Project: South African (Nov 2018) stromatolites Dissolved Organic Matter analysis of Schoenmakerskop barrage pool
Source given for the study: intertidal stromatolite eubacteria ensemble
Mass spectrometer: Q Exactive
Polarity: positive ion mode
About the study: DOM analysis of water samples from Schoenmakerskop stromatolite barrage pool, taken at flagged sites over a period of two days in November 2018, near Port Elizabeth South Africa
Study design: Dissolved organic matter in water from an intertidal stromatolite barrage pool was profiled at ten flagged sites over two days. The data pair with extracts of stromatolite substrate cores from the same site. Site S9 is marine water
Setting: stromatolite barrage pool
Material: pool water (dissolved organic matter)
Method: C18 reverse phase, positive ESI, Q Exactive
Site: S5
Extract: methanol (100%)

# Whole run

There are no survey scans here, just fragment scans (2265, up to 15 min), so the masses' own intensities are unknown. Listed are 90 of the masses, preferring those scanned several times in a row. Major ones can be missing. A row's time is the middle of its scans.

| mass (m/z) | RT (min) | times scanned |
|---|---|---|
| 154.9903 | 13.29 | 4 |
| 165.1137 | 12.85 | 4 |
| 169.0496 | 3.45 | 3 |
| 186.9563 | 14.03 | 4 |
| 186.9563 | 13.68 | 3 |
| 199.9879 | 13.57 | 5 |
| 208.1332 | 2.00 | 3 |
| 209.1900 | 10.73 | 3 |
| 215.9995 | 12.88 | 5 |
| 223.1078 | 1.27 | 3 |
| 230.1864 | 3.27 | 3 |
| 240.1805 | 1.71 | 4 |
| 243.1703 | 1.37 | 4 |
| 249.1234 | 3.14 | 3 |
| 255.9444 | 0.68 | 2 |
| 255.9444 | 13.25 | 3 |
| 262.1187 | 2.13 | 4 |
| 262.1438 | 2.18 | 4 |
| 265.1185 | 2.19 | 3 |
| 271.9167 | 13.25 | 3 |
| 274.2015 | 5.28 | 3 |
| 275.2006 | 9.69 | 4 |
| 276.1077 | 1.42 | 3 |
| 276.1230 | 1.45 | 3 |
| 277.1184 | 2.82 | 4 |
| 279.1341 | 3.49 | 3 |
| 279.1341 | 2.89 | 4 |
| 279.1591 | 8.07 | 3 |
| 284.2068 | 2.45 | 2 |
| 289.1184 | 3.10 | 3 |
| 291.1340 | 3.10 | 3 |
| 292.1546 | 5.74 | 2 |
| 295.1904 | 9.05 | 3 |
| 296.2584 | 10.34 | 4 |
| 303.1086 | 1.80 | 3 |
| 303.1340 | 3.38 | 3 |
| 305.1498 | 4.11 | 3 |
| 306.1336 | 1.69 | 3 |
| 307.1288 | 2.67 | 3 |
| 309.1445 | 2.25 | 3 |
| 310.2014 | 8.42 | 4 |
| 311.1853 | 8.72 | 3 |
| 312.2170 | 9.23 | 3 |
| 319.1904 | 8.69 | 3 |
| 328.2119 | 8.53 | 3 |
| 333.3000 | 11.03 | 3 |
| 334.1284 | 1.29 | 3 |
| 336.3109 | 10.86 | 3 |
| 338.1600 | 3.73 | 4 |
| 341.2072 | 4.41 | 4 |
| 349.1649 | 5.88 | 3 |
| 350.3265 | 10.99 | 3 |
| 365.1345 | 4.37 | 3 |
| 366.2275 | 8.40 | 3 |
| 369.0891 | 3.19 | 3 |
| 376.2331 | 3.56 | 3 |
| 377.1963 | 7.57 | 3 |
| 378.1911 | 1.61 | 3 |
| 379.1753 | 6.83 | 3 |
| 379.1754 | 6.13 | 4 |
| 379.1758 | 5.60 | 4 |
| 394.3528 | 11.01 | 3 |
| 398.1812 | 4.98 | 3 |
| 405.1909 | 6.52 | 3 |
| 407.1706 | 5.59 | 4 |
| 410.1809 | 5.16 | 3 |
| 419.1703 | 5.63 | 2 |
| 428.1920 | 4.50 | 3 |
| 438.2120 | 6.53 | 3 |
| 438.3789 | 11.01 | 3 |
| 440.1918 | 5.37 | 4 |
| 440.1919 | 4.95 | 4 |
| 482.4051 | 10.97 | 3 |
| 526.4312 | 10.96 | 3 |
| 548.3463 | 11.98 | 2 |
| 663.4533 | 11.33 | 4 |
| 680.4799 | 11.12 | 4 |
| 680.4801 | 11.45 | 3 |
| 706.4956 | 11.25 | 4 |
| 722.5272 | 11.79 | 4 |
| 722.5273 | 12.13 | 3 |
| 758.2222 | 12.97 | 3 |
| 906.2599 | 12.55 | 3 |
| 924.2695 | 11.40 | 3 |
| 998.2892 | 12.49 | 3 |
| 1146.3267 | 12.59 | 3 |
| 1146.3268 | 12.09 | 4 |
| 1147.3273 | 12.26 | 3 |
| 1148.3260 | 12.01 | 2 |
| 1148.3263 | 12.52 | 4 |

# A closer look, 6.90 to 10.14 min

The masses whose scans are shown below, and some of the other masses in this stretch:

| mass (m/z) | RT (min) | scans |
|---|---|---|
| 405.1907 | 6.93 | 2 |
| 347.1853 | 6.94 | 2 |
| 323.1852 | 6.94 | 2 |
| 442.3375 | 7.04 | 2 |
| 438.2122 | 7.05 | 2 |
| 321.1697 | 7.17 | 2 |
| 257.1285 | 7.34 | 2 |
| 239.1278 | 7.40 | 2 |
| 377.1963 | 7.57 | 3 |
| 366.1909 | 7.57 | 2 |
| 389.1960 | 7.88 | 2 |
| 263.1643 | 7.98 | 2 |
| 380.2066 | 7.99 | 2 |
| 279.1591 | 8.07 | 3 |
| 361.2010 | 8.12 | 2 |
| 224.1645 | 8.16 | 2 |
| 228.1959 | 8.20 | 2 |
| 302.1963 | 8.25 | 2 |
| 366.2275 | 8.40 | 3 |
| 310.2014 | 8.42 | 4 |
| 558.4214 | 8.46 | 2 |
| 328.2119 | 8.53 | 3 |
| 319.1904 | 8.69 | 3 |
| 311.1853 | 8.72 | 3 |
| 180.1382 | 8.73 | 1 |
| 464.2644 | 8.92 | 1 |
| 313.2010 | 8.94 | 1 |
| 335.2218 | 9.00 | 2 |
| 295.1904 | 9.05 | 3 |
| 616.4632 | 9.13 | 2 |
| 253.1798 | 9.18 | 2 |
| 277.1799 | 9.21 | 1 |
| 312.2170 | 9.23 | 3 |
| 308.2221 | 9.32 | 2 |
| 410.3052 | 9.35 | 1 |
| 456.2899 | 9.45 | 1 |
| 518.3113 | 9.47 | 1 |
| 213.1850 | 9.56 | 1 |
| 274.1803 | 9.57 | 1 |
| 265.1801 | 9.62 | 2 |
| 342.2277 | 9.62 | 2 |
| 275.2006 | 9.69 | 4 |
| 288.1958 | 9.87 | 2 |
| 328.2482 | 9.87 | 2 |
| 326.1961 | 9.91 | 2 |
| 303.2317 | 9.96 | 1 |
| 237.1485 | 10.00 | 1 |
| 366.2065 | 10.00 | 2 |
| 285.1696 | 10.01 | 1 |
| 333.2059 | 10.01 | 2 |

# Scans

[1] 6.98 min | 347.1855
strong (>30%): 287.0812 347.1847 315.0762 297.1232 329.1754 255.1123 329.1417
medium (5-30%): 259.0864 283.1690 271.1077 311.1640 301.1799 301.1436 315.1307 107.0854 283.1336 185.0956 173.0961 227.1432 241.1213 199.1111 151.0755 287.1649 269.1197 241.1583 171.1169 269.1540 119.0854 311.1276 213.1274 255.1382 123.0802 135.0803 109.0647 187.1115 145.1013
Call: Ion formula probably C20H27O5+.
Assigned peaks:
- m/z 107.0854 C8H11+
- m/z 109.0647 C7H9O+
- m/z 119.0854 C9H11+
- m/z 145.1013 C11H13+
- m/z 151.0755 C9H11O2+ loss of C11H16O3
- m/z 171.1169 C13H15+ loss of C7H12O5
- m/z 173.0961 C12H13O+ loss of C8H14O4
- m/z 185.0956 C13H13O+ loss of C7H14O4
- m/z 187.1115 C13H15O+ loss of C7H12O4
- m/z 199.1111 C14H15O+ loss of C6H12O4
- m/z 213.1274 C15H17O+ loss of C5H10O4
- m/z 227.1432 C16H19O+ loss of C4H8O4
- m/z 241.1213 C16H17O2+ loss of C4H10O3
- m/z 241.1583 C17H21O+ loss of C3H6O4
- m/z 255.1382 C17H19O2+ loss of C3H8O3
- m/z 269.1540 C18H21O2+ loss of C2H6O3
- m/z 283.1336 C18H19O3+
- m/z 283.1690 C19H23O2+ loss of CH2O2 + H2O
- m/z 287.1649 C18H23O3+ loss of C2H4O2
- m/z 301.1436 C18H21O4+ loss of C2H6O
- m/z 301.1799 C19H25O3+ loss of CH2O2
- m/z 311.1640 C20H23O3+ loss of 2 H2O
- m/z 329.1754 C20H25O4+ loss of H2O
- m/z 347.1847 C20H27O5+ precursor

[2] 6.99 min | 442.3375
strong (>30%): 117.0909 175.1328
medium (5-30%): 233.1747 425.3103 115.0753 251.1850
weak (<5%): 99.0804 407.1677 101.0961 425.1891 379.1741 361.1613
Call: [M+NH4]+ of C21H44O8, probably PPG (7), CC(O)COC(C)COC(C)COC(C)COC(C)COC(C)COC(C)CO. Likely class: Organooxygen compounds.
Chance of each structure for C21H44O8 [M+NH4]+:
- PPG (7), CC(O)COC(C)COC(C)COC(C)COC(C)COC(C)COC(C)CO 0.74
- CC(O)COCC(C)OCC(C)OCC(C)OCC(C)OCC(C)OCC(C)O 0.04
- other 0.22
Assigned peaks:
- m/z 115.0753 C6H11O2+
- m/z 117.0909 C6H13O2+
- m/z 175.1328 C9H19O3+
- m/z 233.1747 C12H25O4+
- m/z 251.1850 C12H27O5+ loss of C9H21NO3
- m/z 425.3103 C21H45O8+ loss of NH3

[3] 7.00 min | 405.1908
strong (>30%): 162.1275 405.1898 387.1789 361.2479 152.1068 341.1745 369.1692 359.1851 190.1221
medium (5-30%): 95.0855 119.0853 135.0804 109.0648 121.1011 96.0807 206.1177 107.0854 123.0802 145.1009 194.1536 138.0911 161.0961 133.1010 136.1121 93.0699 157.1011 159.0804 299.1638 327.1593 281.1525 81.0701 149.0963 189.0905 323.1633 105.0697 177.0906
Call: Ion C22H29O7+, likely [M+H]+ of C22H28O7; structure open.
Assigned peaks:
- m/z 81.0701 C6H9+
- m/z 93.0699 C7H9+
- m/z 95.0855 C7H11+
- m/z 105.0697 C8H9+
- m/z 107.0854 C8H11+
- m/z 109.0648 C7H9O+
- m/z 119.0853 C9H11+
- m/z 145.1009 C11H13+
- m/z 149.0963 C10H13O+
- m/z 157.1011 C12H13+
- m/z 159.0804 C11H11O+
- m/z 161.0961 C11H13O+
- m/z 177.0906 C11H13O2+
- m/z 189.0905 C12H13O2+
- m/z 299.1638 C19H23O3+ loss of C3H6O4
- m/z 323.1633 C21H23O3+
- m/z 327.1593 C20H23O4+ loss of C2H6O3
- m/z 341.1745 C21H25O4+ loss of CH2O2 + H2O
- m/z 359.1851 C21H27O5+ loss of CH2O2
- m/z 369.1692 C22H25O5+ loss of 2 H2O
- m/z 387.1789 C22H27O6+ loss of H2O
- m/z 405.1898 C22H29O7+ precursor

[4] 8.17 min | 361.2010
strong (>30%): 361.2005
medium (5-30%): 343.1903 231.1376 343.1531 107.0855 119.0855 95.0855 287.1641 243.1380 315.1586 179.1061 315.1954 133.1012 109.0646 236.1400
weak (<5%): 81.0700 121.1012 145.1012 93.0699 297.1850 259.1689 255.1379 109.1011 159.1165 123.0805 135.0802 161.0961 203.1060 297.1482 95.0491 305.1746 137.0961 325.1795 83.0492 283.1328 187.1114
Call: Ion C21H29O5+, likely [M+H]+ of C21H28O5; structure open.
Assigned peaks:
- m/z 81.0700 C6H9+
- m/z 83.0492 C5H7O+
- m/z 93.0699 C7H9+
- m/z 95.0491 C6H7O+
- m/z 95.0855 C7H11+
- m/z 107.0855 C8H11+
- m/z 109.0646 C7H9O+
- m/z 109.1011 C8H13+
- m/z 119.0855 C9H11+
- m/z 137.0961 C9H13O+
- m/z 145.1012 C11H13+
- m/z 159.1165 C12H15+
- m/z 161.0961 C11H13O+
- m/z 179.1061 C11H15O2+ loss of C10H14O3
- m/z 187.1114 C13H15O+ loss of C8H14O4
- m/z 203.1060 C13H15O2+ loss of C8H14O3
- m/z 231.1376 C15H19O2+ loss of C6H10O3
- m/z 236.1400 C14H20O3+•
- m/z 243.1380 C16H19O2+ loss of C5H10O3
- m/z 255.1379 C17H19O2+ loss of C4H10O3
- m/z 259.1689 C17H23O2+ loss of C4H6O3
- m/z 283.1328 C18H19O3+
- m/z 287.1641 C18H23O3+ loss of C3H6O2
- m/z 297.1482 C19H21O3+
- m/z 297.1850 C20H25O2+ loss of CH2O2 + H2O
- m/z 305.1746 C18H25O4+ loss of C3H4O
- m/z 315.1586 C19H23O4+ loss of C2H6O
- m/z 315.1954 C20H27O3+ loss of CH2O2
- m/z 325.1795 C21H25O3+ loss of 2 H2O
- m/z 343.1903 C21H27O4+ loss of H2O
- m/z 361.2005 C21H29O5+ precursor

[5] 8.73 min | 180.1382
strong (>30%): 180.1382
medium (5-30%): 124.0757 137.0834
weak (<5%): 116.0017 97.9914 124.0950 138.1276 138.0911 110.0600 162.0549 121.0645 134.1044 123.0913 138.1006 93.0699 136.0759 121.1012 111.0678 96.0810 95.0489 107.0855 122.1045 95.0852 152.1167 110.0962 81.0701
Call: The ion is C11H18NO+.
Assigned peaks:
- m/z 93.0699 C7H9+ loss of C4H9NO
- m/z 96.0810 C6H10N+ loss of C5H8O
- m/z 110.0600 C6H8NO+ loss of C5H10
- m/z 121.0645 C8H9O+ loss of C3H9N
- m/z 124.0757 C7H10NO+ loss of C4H8
- m/z 136.0759 C8H10NO+ loss of C3H8
- m/z 137.0834 C8H11NO+•
- m/z 138.0911 C8H12NO+ loss of C3H6
- m/z 138.1276 C9H16N+ loss of C2H2O
- m/z 180.1382 C11H18NO+ precursor

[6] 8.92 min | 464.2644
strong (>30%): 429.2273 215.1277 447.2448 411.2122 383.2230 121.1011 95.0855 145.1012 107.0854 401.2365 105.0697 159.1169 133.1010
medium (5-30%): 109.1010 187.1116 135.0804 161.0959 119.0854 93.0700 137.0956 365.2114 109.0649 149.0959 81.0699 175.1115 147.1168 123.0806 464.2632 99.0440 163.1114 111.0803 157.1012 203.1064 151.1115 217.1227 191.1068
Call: Ion C25H38NO7+, likely [M+NH4]+ of C25H34O7; structure open.
Assigned peaks:
- m/z 81.0699 C6H9+
- m/z 93.0700 C7H9+
- m/z 95.0855 C7H11+
- m/z 99.0440 C5H7O2+
- m/z 105.0697 C8H9+
- m/z 107.0854 C8H11+
- m/z 109.0649 C7H9O+
- m/z 109.1010 C8H13+
- m/z 111.0803 C7H11O+
- m/z 119.0854 C9H11+
- m/z 137.0956 C9H13O+
- m/z 145.1012 C11H13+
- m/z 147.1168 C11H15+
- m/z 149.0959 C10H13O+
- m/z 151.1115 C10H15O+
- m/z 157.1012 C12H13+
- m/z 159.1169 C12H15+
- m/z 161.0959 C11H13O+
- m/z 163.1114 C11H15O+
- m/z 175.1115 C12H15O+
- m/z 187.1116 C13H15O+
- m/z 191.1068 C12H15O2+
- m/z 203.1064 C13H15O2+
- m/z 215.1277 C11H19O4+
- m/z 217.1227 C14H17O2+
- m/z 365.2114 C24H29O3+
- m/z 429.2273 C25H33O6+ loss of H2O + NH3
- m/z 464.2632 C25H38NO7+ precursor

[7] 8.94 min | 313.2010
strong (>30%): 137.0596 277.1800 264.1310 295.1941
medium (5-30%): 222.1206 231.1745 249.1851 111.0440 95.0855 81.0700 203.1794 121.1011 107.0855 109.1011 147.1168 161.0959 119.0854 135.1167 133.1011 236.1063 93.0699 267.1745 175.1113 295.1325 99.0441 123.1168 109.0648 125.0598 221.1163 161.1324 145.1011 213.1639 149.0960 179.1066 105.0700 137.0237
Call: Ion C17H29O5+, likely [M+H]+ of C17H28O5; structure open.
Chance of each structure for C17H28O5 [M+H]+:
- 11-(2-hydroxy-3,4-dimethyl-5-oxofuran-2-yl)undecanoic acid, CC1=C(C)C(O)(CCCCCCCCCCC(=O)O)OC1=O 0.46
- other 0.54
Assigned peaks:
- m/z 81.0700 C6H9+
- m/z 93.0699 C7H9+
- m/z 95.0855 C7H11+
- m/z 99.0441 C5H7O2+
- m/z 105.0700 C8H9+
- m/z 107.0855 C8H11+
- m/z 109.0648 C7H9O+
- m/z 109.1011 C8H13+
- m/z 111.0440 C6H7O2+
- m/z 119.0854 C9H11+ loss of C8H18O5
- m/z 123.1168 C9H15+ loss of C8H14O5
- m/z 125.0598 C7H9O2+ loss of C10H20O3
- m/z 135.1167 C10H15+ loss of C7H14O5
- m/z 137.0237 C7H5O3+
- m/z 137.0596 C8H9O2+ loss of C9H20O3
- m/z 145.1011 C11H13+
- m/z 147.1168 C11H15+ loss of C6H14O5
- m/z 149.0960 C10H13O+ loss of C7H16O4
- m/z 161.0959 C11H13O+
- m/z 161.1324 C12H17+ loss of C5H12O5
- m/z 179.1066 C11H15O2+ loss of C6H14O3
- m/z 203.1794 C15H23+ loss of C2H6O5
- m/z 213.1639 C16H21+
- m/z 231.1745 C16H23O+
- m/z 249.1851 C16H25O2+ loss of CH2O2 + H2O
- m/z 277.1800 C17H25O3+ loss of 2 H2O

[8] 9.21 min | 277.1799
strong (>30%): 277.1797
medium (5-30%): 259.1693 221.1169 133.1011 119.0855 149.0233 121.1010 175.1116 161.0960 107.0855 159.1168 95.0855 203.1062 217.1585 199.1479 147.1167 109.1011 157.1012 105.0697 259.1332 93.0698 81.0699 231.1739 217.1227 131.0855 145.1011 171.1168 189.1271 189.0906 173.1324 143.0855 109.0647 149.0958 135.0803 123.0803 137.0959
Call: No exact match. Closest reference: Walleminone, C=C1CC(O)C(O)C(C)C(=O)CC2C1CC2(C)C ([M+H-H2O]+ 235.1693), shifted by +42.0106 (+C2H2O). That gives C17H25O3+. The formula is firmer than the structure.
Assigned peaks:
- m/z 81.0699 C6H9+ loss of C11H16O3
- m/z 93.0698 C7H9+ loss of C10H16O3
- m/z 95.0855 C7H11+ loss of C10H14O3
- m/z 105.0697 C8H9+ loss of C9H16O3
- m/z 107.0855 C8H11+ loss of C9H14O3
- m/z 109.0647 C7H9O+ loss of C10H16O2
- m/z 109.1011 C8H13+ loss of C9H12O3
- m/z 119.0855 C9H11+ loss of C8H14O3
- m/z 131.0855 C10H11+ loss of C7H14O3
- m/z 137.0959 C9H13O+ loss of C8H12O2
- m/z 143.0855 C11H11+ loss of C6H14O3
- m/z 145.1011 C11H13+ loss of C6H12O3
- m/z 147.1167 C11H15+ loss of C6H10O3
- m/z 149.0958 C10H13O+ loss of C7H12O2
- m/z 157.1012 C12H13+ loss of C5H12O3
- m/z 159.1168 C12H15+ loss of C5H10O3
- m/z 161.0960 C11H13O+ loss of C6H12O2
- m/z 171.1168 C13H15+ loss of C4H10O3
- m/z 173.1324 C13H17+ loss of C4H8O3
- m/z 175.1116 C12H15O+ loss of C5H10O2
- m/z 189.0906 C12H13O2+ loss of C5H12O
- m/z 189.1271 C13H17O+ loss of C4H8O2
- m/z 199.1479 C15H19+ loss of C2H6O3
- m/z 203.1062 C13H15O2+ loss of C4H10O
- m/z 217.1227 C14H17O2+ loss of C3H8O
- m/z 217.1585 C15H21O+ loss of C2H4O2
- m/z 221.1169 C13H17O3+ loss of C4H8
- m/z 231.1739 C16H23O+ loss of CH2O2
- m/z 259.1693 C17H23O2+ loss of H2O
- m/z 277.1797 C17H25O3+ precursor

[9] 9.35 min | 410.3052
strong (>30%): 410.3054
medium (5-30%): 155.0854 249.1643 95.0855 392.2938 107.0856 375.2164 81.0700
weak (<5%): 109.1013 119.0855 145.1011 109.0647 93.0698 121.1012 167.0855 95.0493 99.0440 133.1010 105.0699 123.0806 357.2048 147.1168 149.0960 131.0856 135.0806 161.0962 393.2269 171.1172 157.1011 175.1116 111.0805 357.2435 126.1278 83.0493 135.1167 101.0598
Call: The ion is C27H40NO2+. Likely class: Steroids and steroid derivatives.
Assigned peaks:
- m/z 81.0700 C6H9+
- m/z 83.0493 C5H7O+
- m/z 93.0698 C7H9+
- m/z 95.0493 C6H7O+
- m/z 95.0855 C7H11+
- m/z 99.0440 C5H7O2+
- m/z 101.0598 C5H9O2+
- m/z 105.0699 C8H9+
- m/z 107.0856 C8H11+
- m/z 109.0647 C7H9O+
- m/z 109.1013 C8H13+
- m/z 111.0805 C7H11O+
- m/z 119.0855 C9H11+
- m/z 126.1278 C8H16N+
- m/z 131.0856 C10H11+
- m/z 135.1167 C10H15+
- m/z 145.1011 C11H13+
- m/z 147.1168 C11H15+
- m/z 149.0960 C10H13O+
- m/z 155.0854 C12H11+
- m/z 157.1011 C12H13+
- m/z 161.0962 C11H13O+
- m/z 167.0855 C13H11+
- m/z 171.1172 C13H15+
- m/z 175.1116 C12H15O+
- m/z 249.1643 C19H21+ loss of C8H19NO2
- m/z 392.2938 C27H38NO+ loss of H2O
- m/z 410.3054 C27H40NO2+ precursor

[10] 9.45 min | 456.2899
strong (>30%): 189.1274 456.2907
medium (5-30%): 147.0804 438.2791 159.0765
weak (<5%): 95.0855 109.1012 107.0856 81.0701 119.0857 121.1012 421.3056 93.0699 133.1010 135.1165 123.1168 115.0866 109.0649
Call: The ion is C31H38NO2+.
Assigned peaks:
- m/z 95.0855 C7H11+
- m/z 109.1012 C8H13+
- m/z 147.0804 C10H11O+
- m/z 189.1274 C13H17O+
- m/z 438.2791 C31H36NO+ loss of H2O
- m/z 456.2907 C31H38NO2+ precursor

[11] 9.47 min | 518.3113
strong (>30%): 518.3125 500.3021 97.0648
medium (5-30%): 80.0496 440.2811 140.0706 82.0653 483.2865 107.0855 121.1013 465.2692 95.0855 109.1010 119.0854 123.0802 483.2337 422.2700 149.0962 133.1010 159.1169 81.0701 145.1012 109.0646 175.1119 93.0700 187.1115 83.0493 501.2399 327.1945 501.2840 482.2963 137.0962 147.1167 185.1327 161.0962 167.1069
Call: Ion formula probably C29H44NO7+.
Assigned peaks:
- m/z 80.0496 C5H6N+
- m/z 81.0701 C6H9+
- m/z 82.0653 C5H8N+
- m/z 83.0493 C5H7O+
- m/z 93.0700 C7H9+
- m/z 95.0855 C7H11+
- m/z 97.0648 C6H9O+
- m/z 107.0855 C8H11+
- m/z 109.0646 C7H9O+
- m/z 109.1010 C8H13+
- m/z 119.0854 C9H11+
- m/z 137.0962 C9H13O+
- m/z 140.0706 C7H10NO2+
- m/z 145.1012 C11H13+
- m/z 147.1167 C11H15+
- m/z 149.0962 C10H13O+
- m/z 159.1169 C12H15+
- m/z 161.0962 C11H13O+
- m/z 167.1069 C10H15O2+
- m/z 175.1119 C12H15O+
- m/z 185.1327 C14H17+
- m/z 187.1115 C13H15O+
- m/z 327.1945 C21H27O3+ loss of C8H17NO4
- m/z 422.2700 C27H36NO3+
- m/z 501.2840 C29H41O7+ loss of NH3
- m/z 518.3125 C29H44NO7+ precursor

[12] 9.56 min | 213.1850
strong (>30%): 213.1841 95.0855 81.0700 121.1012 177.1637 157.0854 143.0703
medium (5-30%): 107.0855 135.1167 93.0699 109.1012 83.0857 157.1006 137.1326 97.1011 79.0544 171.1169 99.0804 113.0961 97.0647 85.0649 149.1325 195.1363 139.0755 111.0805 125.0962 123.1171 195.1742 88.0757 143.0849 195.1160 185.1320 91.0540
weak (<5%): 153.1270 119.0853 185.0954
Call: The ion is C13H25O2+.
Assigned peaks:
- m/z 79.0544 C6H7+
- m/z 81.0700 C6H9+ loss of C7H16O2
- m/z 83.0857 C6H11+ loss of C7H14O2
- m/z 85.0649 C5H9O+ loss of C8H16O
- m/z 91.0540 C7H7+
- m/z 93.0699 C7H9+
- m/z 95.0855 C7H11+ loss of C6H14O2
- m/z 97.0647 C6H9O+ loss of C7H16O
- m/z 97.1011 C7H13+ loss of C6H12O2
- m/z 99.0804 C6H11O+ loss of C7H14O
- m/z 107.0855 C8H11+
- m/z 109.1012 C8H13+ loss of C5H12O2
- m/z 111.0805 C7H11O+ loss of C6H14O
- m/z 113.0961 C7H13O+ loss of C6H12O
- m/z 123.1171 C9H15+ loss of C4H10O2
- m/z 125.0962 C8H13O+ loss of C5H12O
- m/z 135.1167 C10H15+
- m/z 137.1326 C10H17+ loss of C3H8O2
- m/z 149.1325 C11H17+
- m/z 153.1270 C10H17O+ loss of C3H8O
- m/z 177.1637 C13H21+ loss of 2 H2O
- m/z 195.1742 C13H23O+ loss of H2O
- m/z 213.1841 C13H25O2+ precursor

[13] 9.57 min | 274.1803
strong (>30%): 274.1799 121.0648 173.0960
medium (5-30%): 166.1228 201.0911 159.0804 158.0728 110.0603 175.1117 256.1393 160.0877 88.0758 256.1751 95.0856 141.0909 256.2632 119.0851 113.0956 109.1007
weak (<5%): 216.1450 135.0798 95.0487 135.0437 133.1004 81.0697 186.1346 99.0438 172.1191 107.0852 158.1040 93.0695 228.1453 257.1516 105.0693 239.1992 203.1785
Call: Ion C17H24NO2+, likely [M+H]+ of C17H23NO2; structure open. Likely class: Phenol ethers.
Chance of each structure for C17H23NO2 [M+H]+:
- 6-(4-methoxyphenyl)-N-(2-methylpropyl)hexa-2,4-dienamide, COc1ccc(CC=CC=CC(=O)NCC(C)C)cc1 0.43
- other 0.57
Assigned peaks:
- m/z 81.0697 C6H9+ loss of C11H15NO2
- m/z 88.0758 C4H10NO+ loss of C13H14O
- m/z 93.0695 C7H9+ loss of C10H15NO2
- m/z 95.0487 C6H7O+ loss of C11H17NO
- m/z 95.0856 C7H11+ loss of C10H13NO2
- m/z 99.0438 C5H7O2+ loss of C12H17N
- m/z 105.0693 C8H9+ loss of C9H15NO2
- m/z 107.0852 C8H11+ loss of C9H13NO2
- m/z 109.1007 C8H13+ loss of C9H11NO2
- m/z 110.0603 C6H8NO+ loss of C11H16O
- m/z 113.0956 C7H13O+ loss of C10H11NO
- m/z 119.0851 C9H11+ loss of C8H13NO2
- m/z 121.0648 C8H9O+ loss of C9H15NO
- m/z 135.0437 C8H7O2+ loss of C9H17N
- m/z 141.0909 C8H13O2+ loss of C9H11N
- m/z 158.0728 C11H10O+•
- m/z 159.0804 C11H11O+ loss of C6H13NO
- m/z 160.0877 C11H12O+•
- m/z 166.1228 C10H16NO+ loss of C7H8O
- m/z 173.0960 C12H13O+ loss of C5H11NO
- m/z 175.1117 C12H15O+ loss of C5H9NO
- m/z 201.0911 C13H13O2+ loss of C4H11N
- m/z 203.1785 C15H23+ loss of C2HNO2
- m/z 274.1799 C17H24NO2+ precursor

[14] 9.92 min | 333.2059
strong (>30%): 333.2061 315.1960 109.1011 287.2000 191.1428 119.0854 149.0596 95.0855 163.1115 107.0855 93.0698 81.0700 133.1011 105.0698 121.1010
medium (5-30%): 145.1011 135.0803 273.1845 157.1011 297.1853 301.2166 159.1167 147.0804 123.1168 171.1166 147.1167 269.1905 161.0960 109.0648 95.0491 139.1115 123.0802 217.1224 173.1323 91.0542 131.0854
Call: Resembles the [M+H-H2O]+ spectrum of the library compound (C=C1CCC2C(C)(C(=O)O)CCCC2(C)C1CCC(=CCO)CO, m/z 319.2268); the precursor differs by +O -H2. That gives C20H29O4+. The link is tentative.
Assigned peaks:
- m/z 81.0700 C6H9+
- m/z 91.0542 C7H7+
- m/z 93.0698 C7H9+
- m/z 95.0491 C6H7O+
- m/z 95.0855 C7H11+
- m/z 105.0698 C8H9+
- m/z 107.0855 C8H11+
- m/z 109.0648 C7H9O+
- m/z 109.1011 C8H13+
- m/z 119.0854 C9H11+
- m/z 123.1168 C9H15+
- m/z 131.0854 C10H11+
- m/z 145.1011 C11H13+ loss of C9H16O4
- m/z 147.0804 C10H11O+ loss of C10H18O3
- m/z 147.1167 C11H15+ loss of C9H14O4
- m/z 149.0596 C9H9O2+ loss of C11H20O2
- m/z 157.1011 C12H13+ loss of C8H16O4
- m/z 159.1167 C12H15+ loss of C8H14O4
- m/z 161.0960 C11H13O+ loss of C9H16O3
- m/z 163.1115 C11H15O+ loss of C9H14O3
- m/z 171.1166 C13H15+ loss of C7H14O4
- m/z 173.1323 C13H17+ loss of C7H12O4
- m/z 191.1428 C13H19O+ loss of C7H10O3
- m/z 269.1905 C19H25O+ loss of CH2O2 + H2O
- m/z 287.2000 C19H27O2+ loss of CH2O2
- m/z 297.1853 C20H25O2+ loss of 2 H2O
- m/z 315.1960 C20H27O3+ loss of H2O
- m/z 333.2061 C20H29O4+ precursor

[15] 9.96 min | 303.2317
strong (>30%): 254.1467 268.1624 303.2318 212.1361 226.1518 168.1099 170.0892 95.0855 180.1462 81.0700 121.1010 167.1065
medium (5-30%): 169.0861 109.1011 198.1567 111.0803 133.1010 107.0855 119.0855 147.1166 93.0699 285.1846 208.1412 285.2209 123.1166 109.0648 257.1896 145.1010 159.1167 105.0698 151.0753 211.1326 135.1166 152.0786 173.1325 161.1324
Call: Ion formula probably C20H31O2+.
Assigned peaks:
- m/z 81.0700 C6H9+
- m/z 93.0699 C7H9+
- m/z 95.0855 C7H11+
- m/z 105.0698 C8H9+ loss of C12H22O2
- m/z 107.0855 C8H11+ loss of C12H20O2
- m/z 109.0648 C7H9O+ loss of C13H22O
- m/z 109.1011 C8H13+ loss of C12H18O2
- m/z 111.0803 C7H11O+ loss of C13H20O
- m/z 119.0855 C9H11+ loss of C11H20O2
- m/z 123.1166 C9H15+ loss of C11H16O2
- m/z 135.1166 C10H15+ loss of C10H16O2
- m/z 145.1010 C11H13+ loss of C9H18O2
- m/z 147.1166 C11H15+ loss of C9H16O2
- m/z 151.0753 C9H11O2+ loss of C11H20
- m/z 159.1167 C12H15+ loss of C8H16O2
- m/z 161.1324 C12H17+ loss of C8H14O2
- m/z 167.1065 C10H15O2+ loss of C10H16
- m/z 173.1325 C13H17+ loss of C7H14O2
- m/z 257.1896 C18H25O+ loss of C2H6O
- m/z 285.2209 C20H29O+ loss of H2O
- m/z 303.2318 C20H31O2+ precursor

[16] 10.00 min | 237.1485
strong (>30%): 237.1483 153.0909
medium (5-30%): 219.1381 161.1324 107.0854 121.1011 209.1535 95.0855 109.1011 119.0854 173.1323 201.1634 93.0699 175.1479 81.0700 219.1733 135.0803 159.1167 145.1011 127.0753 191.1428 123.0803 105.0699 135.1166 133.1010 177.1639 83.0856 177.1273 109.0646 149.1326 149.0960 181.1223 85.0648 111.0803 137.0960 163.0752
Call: Level 3: related to the [M+H]+ ion of 6-Oxocativic acid, CC1=CC(=O)C2C(C)(C)CCCC2(C)C1CCC(C)CC(=O)O, with -C6H12 (-84.0939 Da). Formula C14H20O3, [M+H]+. The scaffold is a hypothesis.
Assigned peaks:
- m/z 81.0700 C6H9+ loss of C8H12O3
- m/z 83.0856 C6H11+ loss of C8H10O3
- m/z 93.0699 C7H9+ loss of C7H12O3
- m/z 95.0855 C7H11+ loss of C7H10O3
- m/z 105.0699 C8H9+ loss of C6H12O3
- m/z 107.0854 C8H11+ loss of C6H10O3
- m/z 109.0646 C7H9O+ loss of C7H12O2
- m/z 109.1011 C8H13+ loss of C6H8O3
- m/z 119.0854 C9H11+ loss of C5H10O3
- m/z 135.1166 C10H15+ loss of C4H6O3
- m/z 137.0960 C9H13O+ loss of C5H8O2
- m/z 145.1011 C11H13+ loss of C3H8O3
- m/z 149.0960 C10H13O+ loss of C4H8O2
- m/z 149.1326 C11H17+ loss of C3H4O3
- m/z 159.1167 C12H15+ loss of C2H6O3
- m/z 161.1324 C12H17+ loss of C2H4O3
- m/z 163.0752 C10H11O2+ loss of C4H10O
- m/z 173.1323 C13H17+ loss of CH2O2 + H2O
- m/z 175.1479 C13H19+ loss of CH2O3
- m/z 177.1273 C12H17O+ loss of C2H4O2
- m/z 191.1428 C13H19O+ loss of CH2O2
- m/z 219.1381 C14H19O2+ loss of H2O
- m/z 237.1483 C14H21O3+ precursor

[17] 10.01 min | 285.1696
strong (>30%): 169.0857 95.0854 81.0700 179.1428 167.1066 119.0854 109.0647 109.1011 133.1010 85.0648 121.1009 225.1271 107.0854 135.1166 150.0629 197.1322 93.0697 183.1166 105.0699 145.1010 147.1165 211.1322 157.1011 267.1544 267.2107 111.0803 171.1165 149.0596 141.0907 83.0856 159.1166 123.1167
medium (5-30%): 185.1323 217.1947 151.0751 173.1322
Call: Ion C15H25O5+, likely [M+H]+ of C15H24O5; structure open.
Assigned peaks:
- m/z 81.0700 C6H9+
- m/z 83.0856 C6H11+
- m/z 85.0648 C5H9O+
- m/z 93.0697 C7H9+ loss of C8H16O5
- m/z 95.0854 C7H11+ loss of C8H14O5
- m/z 105.0699 C8H9+ loss of C7H16O5
- m/z 107.0854 C8H11+ loss of C7H14O5
- m/z 109.0647 C7H9O+ loss of C8H16O4
- m/z 109.1011 C8H13+ loss of C7H12O5
- m/z 111.0803 C7H11O+ loss of C8H14O4
- m/z 119.0854 C9H11+ loss of C6H14O5
- m/z 123.1167 C9H15+ loss of C6H10O5
- m/z 135.1166 C10H15+ loss of C5H10O5
- m/z 141.0907 C8H13O2+ loss of C7H12O3
- m/z 145.1010 C11H13+
- m/z 147.1165 C11H15+ loss of C4H10O5
- m/z 149.0596 C9H9O2+
- m/z 151.0751 C9H11O2+ loss of C6H14O3
- m/z 157.1011 C12H13+
- m/z 159.1166 C12H15+
- m/z 167.1066 C10H15O2+ loss of C5H10O3
- m/z 169.0857 C9H13O3+ loss of C6H12O2
- m/z 171.1165 C13H15+
- m/z 173.1322 C13H17+
- m/z 179.1428 C12H19O+ loss of C3H6O4
- m/z 183.1166 C14H15+
- m/z 185.1323 C14H17+
- m/z 211.1322 C12H19O3+ loss of C3H6O2

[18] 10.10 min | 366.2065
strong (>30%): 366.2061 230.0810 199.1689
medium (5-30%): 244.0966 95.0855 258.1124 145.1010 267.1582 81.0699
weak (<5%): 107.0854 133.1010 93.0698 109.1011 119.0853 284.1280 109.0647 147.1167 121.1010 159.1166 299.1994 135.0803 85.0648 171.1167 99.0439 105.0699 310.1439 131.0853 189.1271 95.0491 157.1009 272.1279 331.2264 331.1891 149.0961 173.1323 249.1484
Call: Ion C23H28NO3+, likely [M+H]+ of C23H27NO3; structure open.
Assigned peaks:
- m/z 81.0699 C6H9+
- m/z 85.0648 C5H9O+
- m/z 93.0698 C7H9+
- m/z 95.0491 C6H7O+
- m/z 95.0855 C7H11+
- m/z 99.0439 C5H7O2+
- m/z 105.0699 C8H9+
- m/z 107.0854 C8H11+
- m/z 109.0647 C7H9O+
- m/z 109.1011 C8H13+
- m/z 119.0853 C9H11+
- m/z 131.0853 C10H11+
- m/z 145.1010 C11H13+
- m/z 147.1167 C11H15+
- m/z 149.0961 C10H13O+
- m/z 157.1009 C12H13+
- m/z 159.1166 C12H15+
- m/z 171.1167 C13H15+ loss of C10H13NO3
- m/z 173.1323 C13H17+ loss of C10H11NO3
- m/z 189.1271 C13H17O+ loss of C10H11NO2
- m/z 230.0810 C13H12NO3+ loss of C10H16
- m/z 244.0966 C14H14NO3+ loss of C9H14
- m/z 249.1484 C15H21O3+ loss of C8H7N
- m/z 258.1124 C15H16NO3+ loss of C8H12
- m/z 272.1279 C16H18NO3+ loss of C7H10
- m/z 284.1280 C17H18NO3+ loss of C6H10
- m/z 310.1439 C19H20NO3+ loss of C4H8
- m/z 366.2061 C23H28NO3+ precursor

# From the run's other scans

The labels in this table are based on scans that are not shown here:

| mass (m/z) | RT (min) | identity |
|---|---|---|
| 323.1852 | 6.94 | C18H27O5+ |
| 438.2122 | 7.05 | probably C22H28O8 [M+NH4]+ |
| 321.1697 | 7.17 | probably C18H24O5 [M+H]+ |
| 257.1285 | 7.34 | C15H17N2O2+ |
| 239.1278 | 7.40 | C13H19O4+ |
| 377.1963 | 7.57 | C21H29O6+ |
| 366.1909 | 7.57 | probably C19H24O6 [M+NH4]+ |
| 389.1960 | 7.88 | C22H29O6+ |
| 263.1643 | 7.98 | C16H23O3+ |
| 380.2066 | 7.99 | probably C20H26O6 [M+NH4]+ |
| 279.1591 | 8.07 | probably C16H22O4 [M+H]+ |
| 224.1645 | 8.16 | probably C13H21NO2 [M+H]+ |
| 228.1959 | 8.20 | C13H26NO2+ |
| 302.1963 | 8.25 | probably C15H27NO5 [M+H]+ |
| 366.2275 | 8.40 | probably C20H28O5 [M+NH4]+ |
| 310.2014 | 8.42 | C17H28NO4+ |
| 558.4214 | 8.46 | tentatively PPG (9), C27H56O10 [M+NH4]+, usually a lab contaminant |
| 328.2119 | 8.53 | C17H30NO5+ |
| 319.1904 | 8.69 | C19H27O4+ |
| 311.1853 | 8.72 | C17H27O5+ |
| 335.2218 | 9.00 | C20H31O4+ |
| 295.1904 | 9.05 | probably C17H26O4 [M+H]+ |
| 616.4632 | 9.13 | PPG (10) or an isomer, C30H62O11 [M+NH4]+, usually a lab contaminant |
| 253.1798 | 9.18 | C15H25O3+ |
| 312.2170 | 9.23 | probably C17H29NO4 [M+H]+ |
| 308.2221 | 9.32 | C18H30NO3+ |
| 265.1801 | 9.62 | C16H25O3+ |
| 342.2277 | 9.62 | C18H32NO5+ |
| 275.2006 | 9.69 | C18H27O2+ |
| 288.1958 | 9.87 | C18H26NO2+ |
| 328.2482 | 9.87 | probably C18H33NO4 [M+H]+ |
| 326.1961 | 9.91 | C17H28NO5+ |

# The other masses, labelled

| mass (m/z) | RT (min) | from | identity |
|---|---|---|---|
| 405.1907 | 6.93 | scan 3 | probably C22H28O7 [M+H]+ |
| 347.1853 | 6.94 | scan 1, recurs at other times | tentatively C20H27O5+ (perhaps background, or a peak's tail) |
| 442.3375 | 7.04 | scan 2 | likely PPG (7), C21H44O8 [M+NH4]+, usually a lab contaminant |
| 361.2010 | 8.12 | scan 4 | probably C21H28O5 [M+H]+ |
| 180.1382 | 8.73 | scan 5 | C11H18NO+ |
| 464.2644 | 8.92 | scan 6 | probably C25H34O7 [M+NH4]+ |
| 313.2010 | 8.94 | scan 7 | probably C17H28O5 [M+H]+ |
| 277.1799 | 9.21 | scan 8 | C17H25O3+ |
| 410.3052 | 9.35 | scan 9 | C27H40NO2+ |
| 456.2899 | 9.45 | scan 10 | C31H38NO2+ |
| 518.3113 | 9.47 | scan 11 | tentatively C29H44NO7+ |
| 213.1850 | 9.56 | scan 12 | C13H25O2+ |
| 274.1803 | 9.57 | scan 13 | probably C17H23NO2 [M+H]+ |
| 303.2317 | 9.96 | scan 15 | tentatively C20H31O2+ |
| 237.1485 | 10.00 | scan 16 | probably C14H20O3 [M+H]+ |
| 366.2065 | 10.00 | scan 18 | probably C23H27NO3 [M+H]+ |
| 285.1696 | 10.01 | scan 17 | probably C15H24O5 [M+H]+ |
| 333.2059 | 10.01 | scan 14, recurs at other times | C20H29O4+ (perhaps background, or a peak's tail) |